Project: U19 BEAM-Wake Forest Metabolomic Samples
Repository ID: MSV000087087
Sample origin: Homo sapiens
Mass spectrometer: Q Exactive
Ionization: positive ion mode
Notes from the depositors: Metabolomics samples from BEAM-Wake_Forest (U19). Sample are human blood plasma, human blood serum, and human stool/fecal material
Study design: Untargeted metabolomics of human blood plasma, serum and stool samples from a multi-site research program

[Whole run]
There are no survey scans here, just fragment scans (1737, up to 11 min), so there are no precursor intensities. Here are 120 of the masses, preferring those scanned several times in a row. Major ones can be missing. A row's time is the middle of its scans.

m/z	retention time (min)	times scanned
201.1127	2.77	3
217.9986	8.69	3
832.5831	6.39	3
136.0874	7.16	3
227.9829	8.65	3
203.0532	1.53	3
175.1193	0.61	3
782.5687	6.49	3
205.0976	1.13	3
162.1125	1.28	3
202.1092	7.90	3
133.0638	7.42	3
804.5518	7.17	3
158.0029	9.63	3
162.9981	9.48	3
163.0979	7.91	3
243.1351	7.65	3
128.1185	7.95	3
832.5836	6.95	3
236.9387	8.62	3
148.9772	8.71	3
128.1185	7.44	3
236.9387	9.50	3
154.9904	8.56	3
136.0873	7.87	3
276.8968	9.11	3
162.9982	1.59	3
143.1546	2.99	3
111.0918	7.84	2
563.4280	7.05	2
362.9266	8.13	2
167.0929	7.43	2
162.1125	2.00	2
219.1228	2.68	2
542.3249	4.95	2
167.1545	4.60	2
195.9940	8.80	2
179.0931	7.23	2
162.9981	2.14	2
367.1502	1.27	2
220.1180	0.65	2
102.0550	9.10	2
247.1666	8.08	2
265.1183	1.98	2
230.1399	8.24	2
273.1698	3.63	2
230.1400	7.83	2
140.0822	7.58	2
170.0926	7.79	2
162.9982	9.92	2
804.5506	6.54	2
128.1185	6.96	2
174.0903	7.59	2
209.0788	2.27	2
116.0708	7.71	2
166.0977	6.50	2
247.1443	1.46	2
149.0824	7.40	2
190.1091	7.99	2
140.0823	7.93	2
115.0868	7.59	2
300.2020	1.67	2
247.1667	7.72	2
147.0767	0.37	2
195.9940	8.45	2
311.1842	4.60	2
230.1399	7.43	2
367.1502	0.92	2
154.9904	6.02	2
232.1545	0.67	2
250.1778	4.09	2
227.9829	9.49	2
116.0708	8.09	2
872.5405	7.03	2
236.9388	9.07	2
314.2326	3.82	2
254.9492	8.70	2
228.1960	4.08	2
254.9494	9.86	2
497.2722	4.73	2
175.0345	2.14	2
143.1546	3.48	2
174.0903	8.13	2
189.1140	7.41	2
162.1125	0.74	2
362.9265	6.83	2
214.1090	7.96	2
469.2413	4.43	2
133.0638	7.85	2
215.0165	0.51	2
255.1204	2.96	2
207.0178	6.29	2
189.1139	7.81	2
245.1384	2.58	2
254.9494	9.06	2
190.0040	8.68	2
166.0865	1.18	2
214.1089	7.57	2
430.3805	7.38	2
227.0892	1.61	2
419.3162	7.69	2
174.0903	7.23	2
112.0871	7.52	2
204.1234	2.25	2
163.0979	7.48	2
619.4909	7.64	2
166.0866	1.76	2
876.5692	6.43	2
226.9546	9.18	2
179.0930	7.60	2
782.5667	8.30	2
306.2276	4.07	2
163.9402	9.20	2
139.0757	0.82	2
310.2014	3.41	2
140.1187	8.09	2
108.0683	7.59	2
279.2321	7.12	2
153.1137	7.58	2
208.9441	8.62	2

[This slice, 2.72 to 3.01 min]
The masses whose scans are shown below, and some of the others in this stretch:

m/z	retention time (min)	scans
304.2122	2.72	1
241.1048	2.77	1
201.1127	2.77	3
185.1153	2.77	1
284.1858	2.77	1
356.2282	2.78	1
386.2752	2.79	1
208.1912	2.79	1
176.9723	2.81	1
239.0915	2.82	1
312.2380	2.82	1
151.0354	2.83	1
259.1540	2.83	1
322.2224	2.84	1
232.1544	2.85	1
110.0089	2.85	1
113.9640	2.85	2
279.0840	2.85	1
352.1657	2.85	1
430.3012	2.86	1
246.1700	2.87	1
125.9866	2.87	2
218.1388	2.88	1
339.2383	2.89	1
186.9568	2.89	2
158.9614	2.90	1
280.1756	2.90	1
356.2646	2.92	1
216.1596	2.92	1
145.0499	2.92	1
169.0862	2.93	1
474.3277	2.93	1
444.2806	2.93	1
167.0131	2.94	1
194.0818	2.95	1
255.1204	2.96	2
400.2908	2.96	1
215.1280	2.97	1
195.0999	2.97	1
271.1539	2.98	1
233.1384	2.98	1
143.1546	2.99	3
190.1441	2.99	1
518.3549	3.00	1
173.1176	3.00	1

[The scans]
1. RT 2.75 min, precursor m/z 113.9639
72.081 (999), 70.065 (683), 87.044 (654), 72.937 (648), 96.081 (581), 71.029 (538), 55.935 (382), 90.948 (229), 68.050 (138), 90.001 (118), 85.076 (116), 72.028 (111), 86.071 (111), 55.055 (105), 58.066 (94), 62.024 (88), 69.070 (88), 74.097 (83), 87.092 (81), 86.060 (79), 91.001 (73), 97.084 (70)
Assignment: Likely iron adduct ion: FeC2H4NO+. This scan alone may not settle the call.

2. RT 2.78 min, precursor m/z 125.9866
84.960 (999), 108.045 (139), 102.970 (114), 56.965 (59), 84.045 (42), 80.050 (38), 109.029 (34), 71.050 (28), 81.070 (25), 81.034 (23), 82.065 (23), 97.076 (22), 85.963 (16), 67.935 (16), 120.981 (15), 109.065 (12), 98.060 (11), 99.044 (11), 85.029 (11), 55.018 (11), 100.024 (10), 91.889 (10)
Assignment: Likely calcium adduct ion: CaC3H4NO2+.

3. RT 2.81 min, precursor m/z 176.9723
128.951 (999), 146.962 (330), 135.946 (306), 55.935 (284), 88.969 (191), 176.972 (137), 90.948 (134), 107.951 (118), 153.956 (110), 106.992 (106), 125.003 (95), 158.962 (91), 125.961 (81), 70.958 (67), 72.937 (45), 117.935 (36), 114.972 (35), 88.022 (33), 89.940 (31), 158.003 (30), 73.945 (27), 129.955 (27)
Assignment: Reads as inorganic or metal-containing ion.

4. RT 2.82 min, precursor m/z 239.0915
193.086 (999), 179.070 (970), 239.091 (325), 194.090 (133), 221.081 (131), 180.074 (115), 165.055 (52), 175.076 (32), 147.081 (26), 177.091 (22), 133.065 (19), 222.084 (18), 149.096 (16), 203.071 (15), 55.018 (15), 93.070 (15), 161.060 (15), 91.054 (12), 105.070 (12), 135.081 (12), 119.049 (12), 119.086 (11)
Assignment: Composition C12H15O5+; not identified further.
Fragment ions:
  m/z 239.091 C12H15O5+ precursor
  m/z 221.081 C12H13O4+ (loss of H2O)
  m/z 193.086 C11H13O3+ (loss of CH2O2)
  m/z 179.070 C10H11O3+ (loss of C2H4O2)
  m/z 165.055 C9H9O3+ (loss of C3H6O2)

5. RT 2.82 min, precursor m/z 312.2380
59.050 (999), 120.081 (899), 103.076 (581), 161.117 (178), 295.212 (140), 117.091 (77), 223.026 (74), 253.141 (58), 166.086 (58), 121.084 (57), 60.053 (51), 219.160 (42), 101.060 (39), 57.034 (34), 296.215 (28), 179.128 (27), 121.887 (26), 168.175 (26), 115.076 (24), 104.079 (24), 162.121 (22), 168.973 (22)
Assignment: Composition C14H34NO6+; not identified further. Likely class: Organooxygen compounds.
Fragment ions:
  m/z 295.212 C14H31O6+ (loss of NH3)
  m/z 219.160 C11H23O4+
  m/z 161.117 C8H17O3+
  m/z 117.091 C6H13O2+
  m/z 103.076 C5H11O2+
  m/z 59.050 C3H7O+

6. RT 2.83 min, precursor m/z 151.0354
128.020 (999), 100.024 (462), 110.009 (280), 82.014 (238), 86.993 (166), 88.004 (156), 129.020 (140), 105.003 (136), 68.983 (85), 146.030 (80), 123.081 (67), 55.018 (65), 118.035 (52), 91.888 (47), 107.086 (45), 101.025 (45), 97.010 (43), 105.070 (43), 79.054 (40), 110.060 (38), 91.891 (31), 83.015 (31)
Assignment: Likely magnesium adduct ion: MgC5H7N2O2+.

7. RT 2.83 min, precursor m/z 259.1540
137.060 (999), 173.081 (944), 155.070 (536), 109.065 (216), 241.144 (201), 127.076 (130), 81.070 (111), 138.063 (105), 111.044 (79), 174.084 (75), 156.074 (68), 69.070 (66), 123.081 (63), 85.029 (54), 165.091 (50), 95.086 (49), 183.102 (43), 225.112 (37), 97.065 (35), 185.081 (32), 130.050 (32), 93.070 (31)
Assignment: Composition C13H23O5+; not identified further.
Fragment ions:
  m/z 241.144 C13H21O4+ (loss of H2O)
  m/z 183.102 C10H15O3+ (loss of C3H8O2)
  m/z 173.081 C8H13O4+ (loss of C5H10O)
  m/z 165.091 C10H13O2+
  m/z 155.070 C8H11O3+
  m/z 137.060 C8H9O2+
  m/z 127.076 C7H11O2+
  m/z 123.081 C8H11O+
  m/z 111.044 C6H7O2+
  m/z 109.065 C7H9O+
  m/z 95.086 C7H11+
  m/z 85.029 C4H5O2+
  m/z 81.070 C6H9+
  m/z 69.070 C5H9+

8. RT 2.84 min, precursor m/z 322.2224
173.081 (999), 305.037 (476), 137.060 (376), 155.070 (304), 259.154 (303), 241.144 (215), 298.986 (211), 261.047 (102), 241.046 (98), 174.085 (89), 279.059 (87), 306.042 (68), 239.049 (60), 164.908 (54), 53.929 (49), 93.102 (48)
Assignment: C15H32NO6+; most likely C15H28O6 as [M+NH4]+. No structure assigned.
Fragment ions:
  m/z 259.154 C13H23O5+
  m/z 241.144 C13H21O4+
  m/z 173.081 C8H13O4+
  m/z 155.070 C8H11O3+
  m/z 137.060 C8H9O2+

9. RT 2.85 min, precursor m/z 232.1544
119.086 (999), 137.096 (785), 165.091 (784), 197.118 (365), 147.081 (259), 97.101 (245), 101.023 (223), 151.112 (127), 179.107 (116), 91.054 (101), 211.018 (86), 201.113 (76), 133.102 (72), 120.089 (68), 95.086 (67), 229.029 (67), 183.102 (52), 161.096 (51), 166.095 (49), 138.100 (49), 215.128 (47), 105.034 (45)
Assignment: Composition C11H22NO4+; not identified further.
Fragment ions:
  m/z 215.128 C11H19O4+ (loss of NH3)
  m/z 201.113 C10H17O4+ (loss of CH5N)
  m/z 197.118 C11H17O3+ (loss of H2O + NH3)
  m/z 183.102 C10H15O3+
  m/z 179.107 C11H15O2+ (loss of 2 H2O + NH3)
  m/z 165.091 C10H13O2+
  m/z 161.096 C11H13O+
  m/z 151.112 C10H15O+
  m/z 147.081 C10H11O+
  m/z 137.096 C9H13O+
  m/z 133.102 C10H13+
  m/z 119.086 C9H11+
  m/z 105.034 C7H5O+
  m/z 101.023 C4H5O3+
  m/z 97.101 C7H13+
  m/z 95.086 C7H11+
  m/z 91.054 C7H7+

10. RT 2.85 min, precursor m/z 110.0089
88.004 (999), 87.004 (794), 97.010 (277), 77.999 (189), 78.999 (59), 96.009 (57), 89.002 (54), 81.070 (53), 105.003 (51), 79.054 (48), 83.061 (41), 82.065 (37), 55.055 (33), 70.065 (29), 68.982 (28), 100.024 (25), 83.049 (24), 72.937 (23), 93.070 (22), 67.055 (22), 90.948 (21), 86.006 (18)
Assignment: Likely magnesium adduct ion: MgC3H4NO2+. This scan alone may not settle the call.

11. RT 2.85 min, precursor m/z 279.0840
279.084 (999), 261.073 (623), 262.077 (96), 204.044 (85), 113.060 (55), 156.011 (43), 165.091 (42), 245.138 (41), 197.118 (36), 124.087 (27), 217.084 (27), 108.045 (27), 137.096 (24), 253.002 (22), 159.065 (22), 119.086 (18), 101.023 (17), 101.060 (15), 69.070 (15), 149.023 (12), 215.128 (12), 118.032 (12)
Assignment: Ion formula probably C12H16NaO6+.
Fragment ions:
  m/z 279.084 C12H16NaO6+ precursor
  m/z 261.073 C12H14NaO5+ (loss of H2O)
  m/z 217.084 C11H14NaO3+ (loss of CH2O3)
  m/z 165.091 C10H13O2+
  m/z 113.060 C6H9O2+

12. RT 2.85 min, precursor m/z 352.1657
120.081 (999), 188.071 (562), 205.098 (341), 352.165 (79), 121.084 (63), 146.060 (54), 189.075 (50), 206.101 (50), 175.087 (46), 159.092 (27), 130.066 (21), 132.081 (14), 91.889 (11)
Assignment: [M+H]+ of H-phe-trp-oh (C20H21N3O3); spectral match. NC(Cc1ccccc1)C(=O)NC(Cc1c[nH]c2ccccc12)C(=O)O. (Organic acids and derivatives > Carboxylic acids and derivatives).
Fragment ions:
  m/z 352.165 C20H22N3O3+ precursor
  m/z 205.098 C11H13N2O2+ from *NC(Cc1c[nH]c2ccccc12)C(=O)O
  m/z 188.071 C11H10NO2+ from *C(Cc1c[nH]c2ccccc12)C(=O)O
  m/z 175.087 C10H11N2O+
  m/z 159.092 C10H11N2+ tryptophan immonium
  m/z 146.060 C9H8NO+
  m/z 130.066 C9H8N+ indolylmethyl (quinolinium)
  m/z 120.081 C8H10N+ phenylalanine immonium

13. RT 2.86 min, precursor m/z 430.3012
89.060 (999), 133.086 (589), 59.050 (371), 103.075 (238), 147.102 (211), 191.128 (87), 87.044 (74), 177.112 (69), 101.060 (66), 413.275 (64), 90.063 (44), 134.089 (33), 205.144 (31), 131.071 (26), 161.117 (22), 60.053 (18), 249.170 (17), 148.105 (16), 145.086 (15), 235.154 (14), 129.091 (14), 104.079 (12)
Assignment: C19H44NO9+; most likely C19H40O9 as [M+NH4]+. No structure assigned. Likely class: Organooxygen compounds.
Fragment ions:
  m/z 413.275 C19H41O9+ (loss of NH3)
  m/z 191.128 C9H19O4+
  m/z 177.112 C8H17O4+
  m/z 147.102 C7H15O3+
  m/z 133.086 C6H13O3+
  m/z 103.075 C5H11O2+
  m/z 101.060 C5H9O2+
  m/z 89.060 C4H9O2+
  m/z 87.044 C4H7O2+
  m/z 59.050 C3H7O+

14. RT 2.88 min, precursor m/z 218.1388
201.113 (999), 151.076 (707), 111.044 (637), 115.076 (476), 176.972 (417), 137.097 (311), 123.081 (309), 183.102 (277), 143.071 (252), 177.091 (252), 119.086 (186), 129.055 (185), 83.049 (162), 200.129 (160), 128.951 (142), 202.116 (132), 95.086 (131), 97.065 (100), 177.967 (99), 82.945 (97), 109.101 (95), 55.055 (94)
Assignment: Composition C10H20NO4+; not identified further.
Fragment ions:
  m/z 201.113 C10H17O4+ (loss of NH3)
  m/z 200.129 C10H18NO3+ (loss of H2O)
  m/z 183.102 C10H15O3+ (loss of H2O + NH3)
  m/z 151.076 C9H11O2+
  m/z 143.071 C7H11O3+ (loss of C3H9NO)
  m/z 137.097 C9H13O+
  m/z 129.055 C6H9O3+ (loss of C4H11NO)
  m/z 123.081 C8H11O+
  m/z 119.086 C9H11+
  m/z 115.076 C6H11O2+
  m/z 111.044 C6H7O2+
  m/z 109.101 C8H13+
  m/z 97.065 C6H9O+
  m/z 95.086 C7H11+
  m/z 83.049 C5H7O+
  m/z 55.055 C4H7+

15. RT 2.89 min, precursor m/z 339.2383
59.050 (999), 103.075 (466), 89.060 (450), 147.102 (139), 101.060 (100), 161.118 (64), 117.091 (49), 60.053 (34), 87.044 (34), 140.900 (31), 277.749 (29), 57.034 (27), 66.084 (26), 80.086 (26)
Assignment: C16H35O7+; most likely C16H34O7 as [M+H]+. No structure assigned. Likely class: Organooxygen compounds.
Fragment ions:
  m/z 161.118 C8H17O3+
  m/z 147.102 C7H15O3+
  m/z 117.091 C6H13O2+
  m/z 103.075 C5H11O2+
  m/z 101.060 C5H9O2+
  m/z 89.060 C4H9O2+
  m/z 59.050 C3H7O+

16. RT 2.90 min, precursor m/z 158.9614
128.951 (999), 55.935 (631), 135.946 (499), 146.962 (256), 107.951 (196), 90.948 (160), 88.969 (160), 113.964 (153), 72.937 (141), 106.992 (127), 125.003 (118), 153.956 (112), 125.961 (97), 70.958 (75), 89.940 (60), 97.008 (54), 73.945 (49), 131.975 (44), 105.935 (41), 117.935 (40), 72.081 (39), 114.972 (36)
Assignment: Reads as salt cluster ion.

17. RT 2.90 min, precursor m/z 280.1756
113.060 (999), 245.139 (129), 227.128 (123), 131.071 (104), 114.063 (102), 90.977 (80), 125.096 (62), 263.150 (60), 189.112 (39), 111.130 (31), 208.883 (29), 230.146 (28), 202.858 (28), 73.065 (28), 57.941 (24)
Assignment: C12H26NO6+; most likely C12H22O6 as [M+NH4]+. No structure assigned.
Ranked candidates for C12H22O6 [M+NH4]+:
  CC(=O)CCCC(=O)OCCOCCOCCO (in silico): 0.11
  something else: 0.89
Fragment ions:
  m/z 263.150 C12H23O6+ (loss of NH3)
  m/z 245.139 C12H21O5+ (loss of H2O + NH3)
  m/z 227.128 C12H19O4+ (loss of 2 H2O + NH3)
  m/z 131.071 C6H11O3+
  m/z 125.096 C8H13O+
  m/z 113.060 C6H9O2+

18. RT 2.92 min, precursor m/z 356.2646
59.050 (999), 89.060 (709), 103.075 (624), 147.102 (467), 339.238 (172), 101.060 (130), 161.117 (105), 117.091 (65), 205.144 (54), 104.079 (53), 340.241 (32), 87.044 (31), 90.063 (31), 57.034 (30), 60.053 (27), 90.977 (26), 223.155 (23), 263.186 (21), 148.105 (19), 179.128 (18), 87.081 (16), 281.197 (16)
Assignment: Appears at about the same time as scan 15, and the two masses fit one molecule, C16H34O7, as [M+H]+ there and [M+NH4]+ here. That would make the ion C16H38NO7+.
Fragment ions:
  m/z 339.238 C16H35O7+ (loss of NH3)
  m/z 161.117 C8H17O3+
  m/z 147.102 C7H15O3+
  m/z 117.091 C6H13O2+
  m/z 103.075 C5H11O2+
  m/z 101.060 C5H9O2+
  m/z 89.060 C4H9O2+
  m/z 59.050 C3H7O+

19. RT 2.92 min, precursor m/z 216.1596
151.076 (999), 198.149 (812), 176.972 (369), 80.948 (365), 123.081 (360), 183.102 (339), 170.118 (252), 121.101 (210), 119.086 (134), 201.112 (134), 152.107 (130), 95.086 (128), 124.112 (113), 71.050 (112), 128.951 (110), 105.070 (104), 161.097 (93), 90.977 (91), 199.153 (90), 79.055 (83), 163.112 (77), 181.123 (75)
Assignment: Ion formula probably C11H22NO3+.
Fragment ions:
  m/z 198.149 C11H20NO2+ (loss of H2O)
  m/z 181.123 C11H17O2+ (loss of H2O + NH3)
  m/z 170.118 C9H16NO2+ (loss of C2H6O)
  m/z 163.112 C11H15O+ (loss of 2 H2O + NH3)
  m/z 152.107 C9H14NO+
  m/z 123.081 C8H11O+
  m/z 121.101 C9H13+
  m/z 119.086 C9H11+
  m/z 105.070 C8H9+
  m/z 95.086 C7H11+
  m/z 79.055 C6H7+
  m/z 71.050 C4H7O+

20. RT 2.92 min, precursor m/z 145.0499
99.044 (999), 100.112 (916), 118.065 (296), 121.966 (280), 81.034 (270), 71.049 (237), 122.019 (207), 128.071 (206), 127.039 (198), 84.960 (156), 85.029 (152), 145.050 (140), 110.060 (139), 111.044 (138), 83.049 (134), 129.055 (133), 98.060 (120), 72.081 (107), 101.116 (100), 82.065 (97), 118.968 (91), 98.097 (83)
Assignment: Composition C6H9O4+; not identified further. Much of the strong signal is not assigned to this ion.

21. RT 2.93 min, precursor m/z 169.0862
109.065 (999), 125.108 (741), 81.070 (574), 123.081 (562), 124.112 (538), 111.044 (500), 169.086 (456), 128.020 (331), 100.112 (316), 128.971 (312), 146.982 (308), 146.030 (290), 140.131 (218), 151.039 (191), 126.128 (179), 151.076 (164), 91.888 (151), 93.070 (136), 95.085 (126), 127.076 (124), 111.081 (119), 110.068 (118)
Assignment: C9H13O3+; most likely C9H12O3 as [M+H]+. No structure assigned.

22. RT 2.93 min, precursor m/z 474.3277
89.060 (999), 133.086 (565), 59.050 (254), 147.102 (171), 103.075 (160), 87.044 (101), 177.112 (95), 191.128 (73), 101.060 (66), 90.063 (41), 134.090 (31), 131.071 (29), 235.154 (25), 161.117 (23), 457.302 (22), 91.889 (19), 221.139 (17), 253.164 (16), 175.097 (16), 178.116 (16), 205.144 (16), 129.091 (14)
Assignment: C21H48NO10+; most likely C21H44O10 as [M+NH4]+. No structure assigned.
Ranked candidates for C21H44O10 [M+NH4]+:
  CCOCCOCCOCCOCCOCCOCCOCCOCCOCCOC: 0.12
  something else: 0.88
Fragment ions:
  m/z 191.128 C9H19O4+
  m/z 177.112 C8H17O4+
  m/z 147.102 C7H15O3+
  m/z 133.086 C6H13O3+
  m/z 103.075 C5H11O2+
  m/z 101.060 C5H9O2+
  m/z 89.060 C4H9O2+
  m/z 87.044 C4H7O2+
  m/z 59.050 C3H7O+

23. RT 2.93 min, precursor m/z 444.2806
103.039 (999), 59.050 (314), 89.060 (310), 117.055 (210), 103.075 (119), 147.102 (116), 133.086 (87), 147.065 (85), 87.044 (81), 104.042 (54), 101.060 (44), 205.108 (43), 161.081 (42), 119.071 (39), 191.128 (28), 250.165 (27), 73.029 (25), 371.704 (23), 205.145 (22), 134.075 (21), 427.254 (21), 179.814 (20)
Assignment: C19H42NO10+; most likely C19H38O10 as [M+NH4]+. No structure assigned. Likely class: Carboxylic acids and derivatives.
Ranked candidates for C19H38O10 [M+NH4]+:
  CCOC(=O)COCCOCCOCCOCCOCCOCCOCCOC: 0.27
  CCOCCOCCOCCOCCOCCOCCOCCOCC(=O)OC: 0.04
  something else: 0.69
Fragment ions:
  m/z 205.108 C9H17O5+
  m/z 161.081 C7H13O4+
  m/z 147.102 C7H15O3+
  m/z 147.065 C6H11O4+
  m/z 133.086 C6H13O3+
  m/z 117.055 C5H9O3+
  m/z 103.075 C5H11O2+
  m/z 103.039 C4H7O3+
  m/z 101.060 C5H9O2+
  m/z 89.060 C4H9O2+
  m/z 87.044 C4H7O2+
  m/z 59.050 C3H7O+

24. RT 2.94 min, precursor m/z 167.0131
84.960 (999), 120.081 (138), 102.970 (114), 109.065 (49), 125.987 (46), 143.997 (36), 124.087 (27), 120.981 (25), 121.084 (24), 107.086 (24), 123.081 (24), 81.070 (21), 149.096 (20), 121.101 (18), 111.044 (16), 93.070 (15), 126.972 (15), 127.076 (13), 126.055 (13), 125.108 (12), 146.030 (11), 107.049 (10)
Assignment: Likely calcium adduct ion: CaC5H7N2O2+.

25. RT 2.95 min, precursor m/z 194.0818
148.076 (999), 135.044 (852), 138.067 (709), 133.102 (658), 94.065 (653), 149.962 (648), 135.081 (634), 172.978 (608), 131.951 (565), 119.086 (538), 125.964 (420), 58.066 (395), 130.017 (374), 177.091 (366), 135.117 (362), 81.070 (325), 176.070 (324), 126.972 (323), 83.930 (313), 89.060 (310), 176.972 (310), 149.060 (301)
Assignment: C10H12NO3+; most likely C10H11NO3 as [M+H]+. No structure assigned.

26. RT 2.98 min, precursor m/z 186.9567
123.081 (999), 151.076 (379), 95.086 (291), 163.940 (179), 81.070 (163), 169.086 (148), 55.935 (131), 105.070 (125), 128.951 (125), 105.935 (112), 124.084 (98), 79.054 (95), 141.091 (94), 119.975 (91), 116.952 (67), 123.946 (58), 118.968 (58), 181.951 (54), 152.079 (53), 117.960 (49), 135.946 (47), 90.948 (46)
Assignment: Reads as inorganic or metal-containing ion. This scan alone may not settle the call.

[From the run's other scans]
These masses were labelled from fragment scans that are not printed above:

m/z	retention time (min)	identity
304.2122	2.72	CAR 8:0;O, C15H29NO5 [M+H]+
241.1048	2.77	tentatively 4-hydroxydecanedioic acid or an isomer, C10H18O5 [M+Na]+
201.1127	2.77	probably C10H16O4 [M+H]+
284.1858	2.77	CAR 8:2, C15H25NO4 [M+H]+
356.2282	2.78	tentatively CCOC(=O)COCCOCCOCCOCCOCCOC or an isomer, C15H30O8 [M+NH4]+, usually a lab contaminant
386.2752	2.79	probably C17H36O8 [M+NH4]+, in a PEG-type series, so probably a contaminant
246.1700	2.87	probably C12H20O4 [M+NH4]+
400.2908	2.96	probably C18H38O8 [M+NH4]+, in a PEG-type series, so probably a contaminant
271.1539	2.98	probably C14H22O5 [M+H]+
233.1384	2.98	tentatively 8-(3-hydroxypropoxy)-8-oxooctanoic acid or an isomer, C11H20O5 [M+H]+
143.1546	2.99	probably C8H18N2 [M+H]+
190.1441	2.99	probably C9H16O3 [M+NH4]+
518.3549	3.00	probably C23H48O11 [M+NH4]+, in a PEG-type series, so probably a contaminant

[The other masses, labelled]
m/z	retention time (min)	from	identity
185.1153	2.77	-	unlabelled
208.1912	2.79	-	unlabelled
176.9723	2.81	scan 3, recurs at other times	probably an inorganic or metal-containing ion (perhaps background, or a peak's tail)
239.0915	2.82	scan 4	C12H15O5+
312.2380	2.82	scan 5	C14H34NO6+, in a PEG-type series, so probably a contaminant
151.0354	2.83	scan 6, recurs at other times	probably a magnesium adduct ion (perhaps background, or a peak's tail)
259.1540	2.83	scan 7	C13H23O5+
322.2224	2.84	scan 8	probably C15H28O6 [M+NH4]+
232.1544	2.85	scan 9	C11H22NO4+
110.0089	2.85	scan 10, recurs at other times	probably a magnesium adduct ion (perhaps background, or a peak's tail)
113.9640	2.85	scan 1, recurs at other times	probably an iron adduct ion (perhaps background, or a peak's tail)
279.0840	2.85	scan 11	tentatively C12H16NaO6+
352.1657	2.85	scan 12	putatively H-phe-trp-oh, C20H21N3O3 [M+H]+
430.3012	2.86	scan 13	probably C19H40O9 [M+NH4]+, in a PEG-type series, so probably a contaminant
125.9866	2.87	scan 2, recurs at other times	probably a calcium adduct ion (perhaps background, or a peak's tail)
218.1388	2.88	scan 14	C10H20NO4+
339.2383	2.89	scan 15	probably C16H34O7 [M+H]+
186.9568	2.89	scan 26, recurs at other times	probably an inorganic or metal-containing ion (perhaps background, or a peak's tail)
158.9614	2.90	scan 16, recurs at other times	probably a salt cluster ion (perhaps background, or a peak's tail)
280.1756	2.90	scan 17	probably C12H22O6 [M+NH4]+
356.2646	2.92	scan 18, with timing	probably [M+NH4]+ of the molecule that gives 339.2383 (C16H34O7)
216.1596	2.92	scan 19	tentatively C11H22NO3+
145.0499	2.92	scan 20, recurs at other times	probably C6H9O4+ (the spectrum may be mixed) (perhaps background, or a peak's tail)
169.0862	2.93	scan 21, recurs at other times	probably C9H12O3 [M+H]+ (perhaps background, or a peak's tail)
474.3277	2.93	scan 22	probably C21H44O10 [M+NH4]+, in a PEG-type series, so probably a contaminant
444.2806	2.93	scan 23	probably C19H38O10 [M+NH4]+
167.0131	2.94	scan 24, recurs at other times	probably a calcium adduct ion (perhaps background, or a peak's tail)
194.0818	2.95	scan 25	probably C10H11NO3 [M+H]+
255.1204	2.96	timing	probably [M+Na]+ of the molecule that gives 233.1384 (tentatively 8-(3-hydroxypropoxy)-8-oxooctanoic acid or an isomer)
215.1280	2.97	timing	probably [M+H-H2O]+ of the molecule that gives 233.1384 (tentatively 8-(3-hydroxypropoxy)-8-oxooctanoic acid or an isomer)
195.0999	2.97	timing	probably [M+Na]+ of the molecule that gives 190.1441 (C9H16O3)
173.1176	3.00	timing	probably [M+H]+ of the molecule that gives 190.1441 (C9H16O3)

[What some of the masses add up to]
- At 2.89 min, 2 masses probably come from one molecule, C16H34O7: 339.2383 [M+H]+ and 356.2646 [M+NH4]+.
- At 2.98 min, 3 masses probably come from one molecule, tentatively 8-(3-hydroxypropoxy)-8-oxooctanoic acid or an isomer (C11H20O5): 233.1384 [M+H]+, 255.1204 [M+Na]+ and 215.1280 [M+H-H2O]+.
- At 2.99 min, 3 masses probably come from one molecule, C9H16O3: 190.1441 [M+NH4]+, 173.1176 [M+H]+ and 195.0999 [M+Na]+.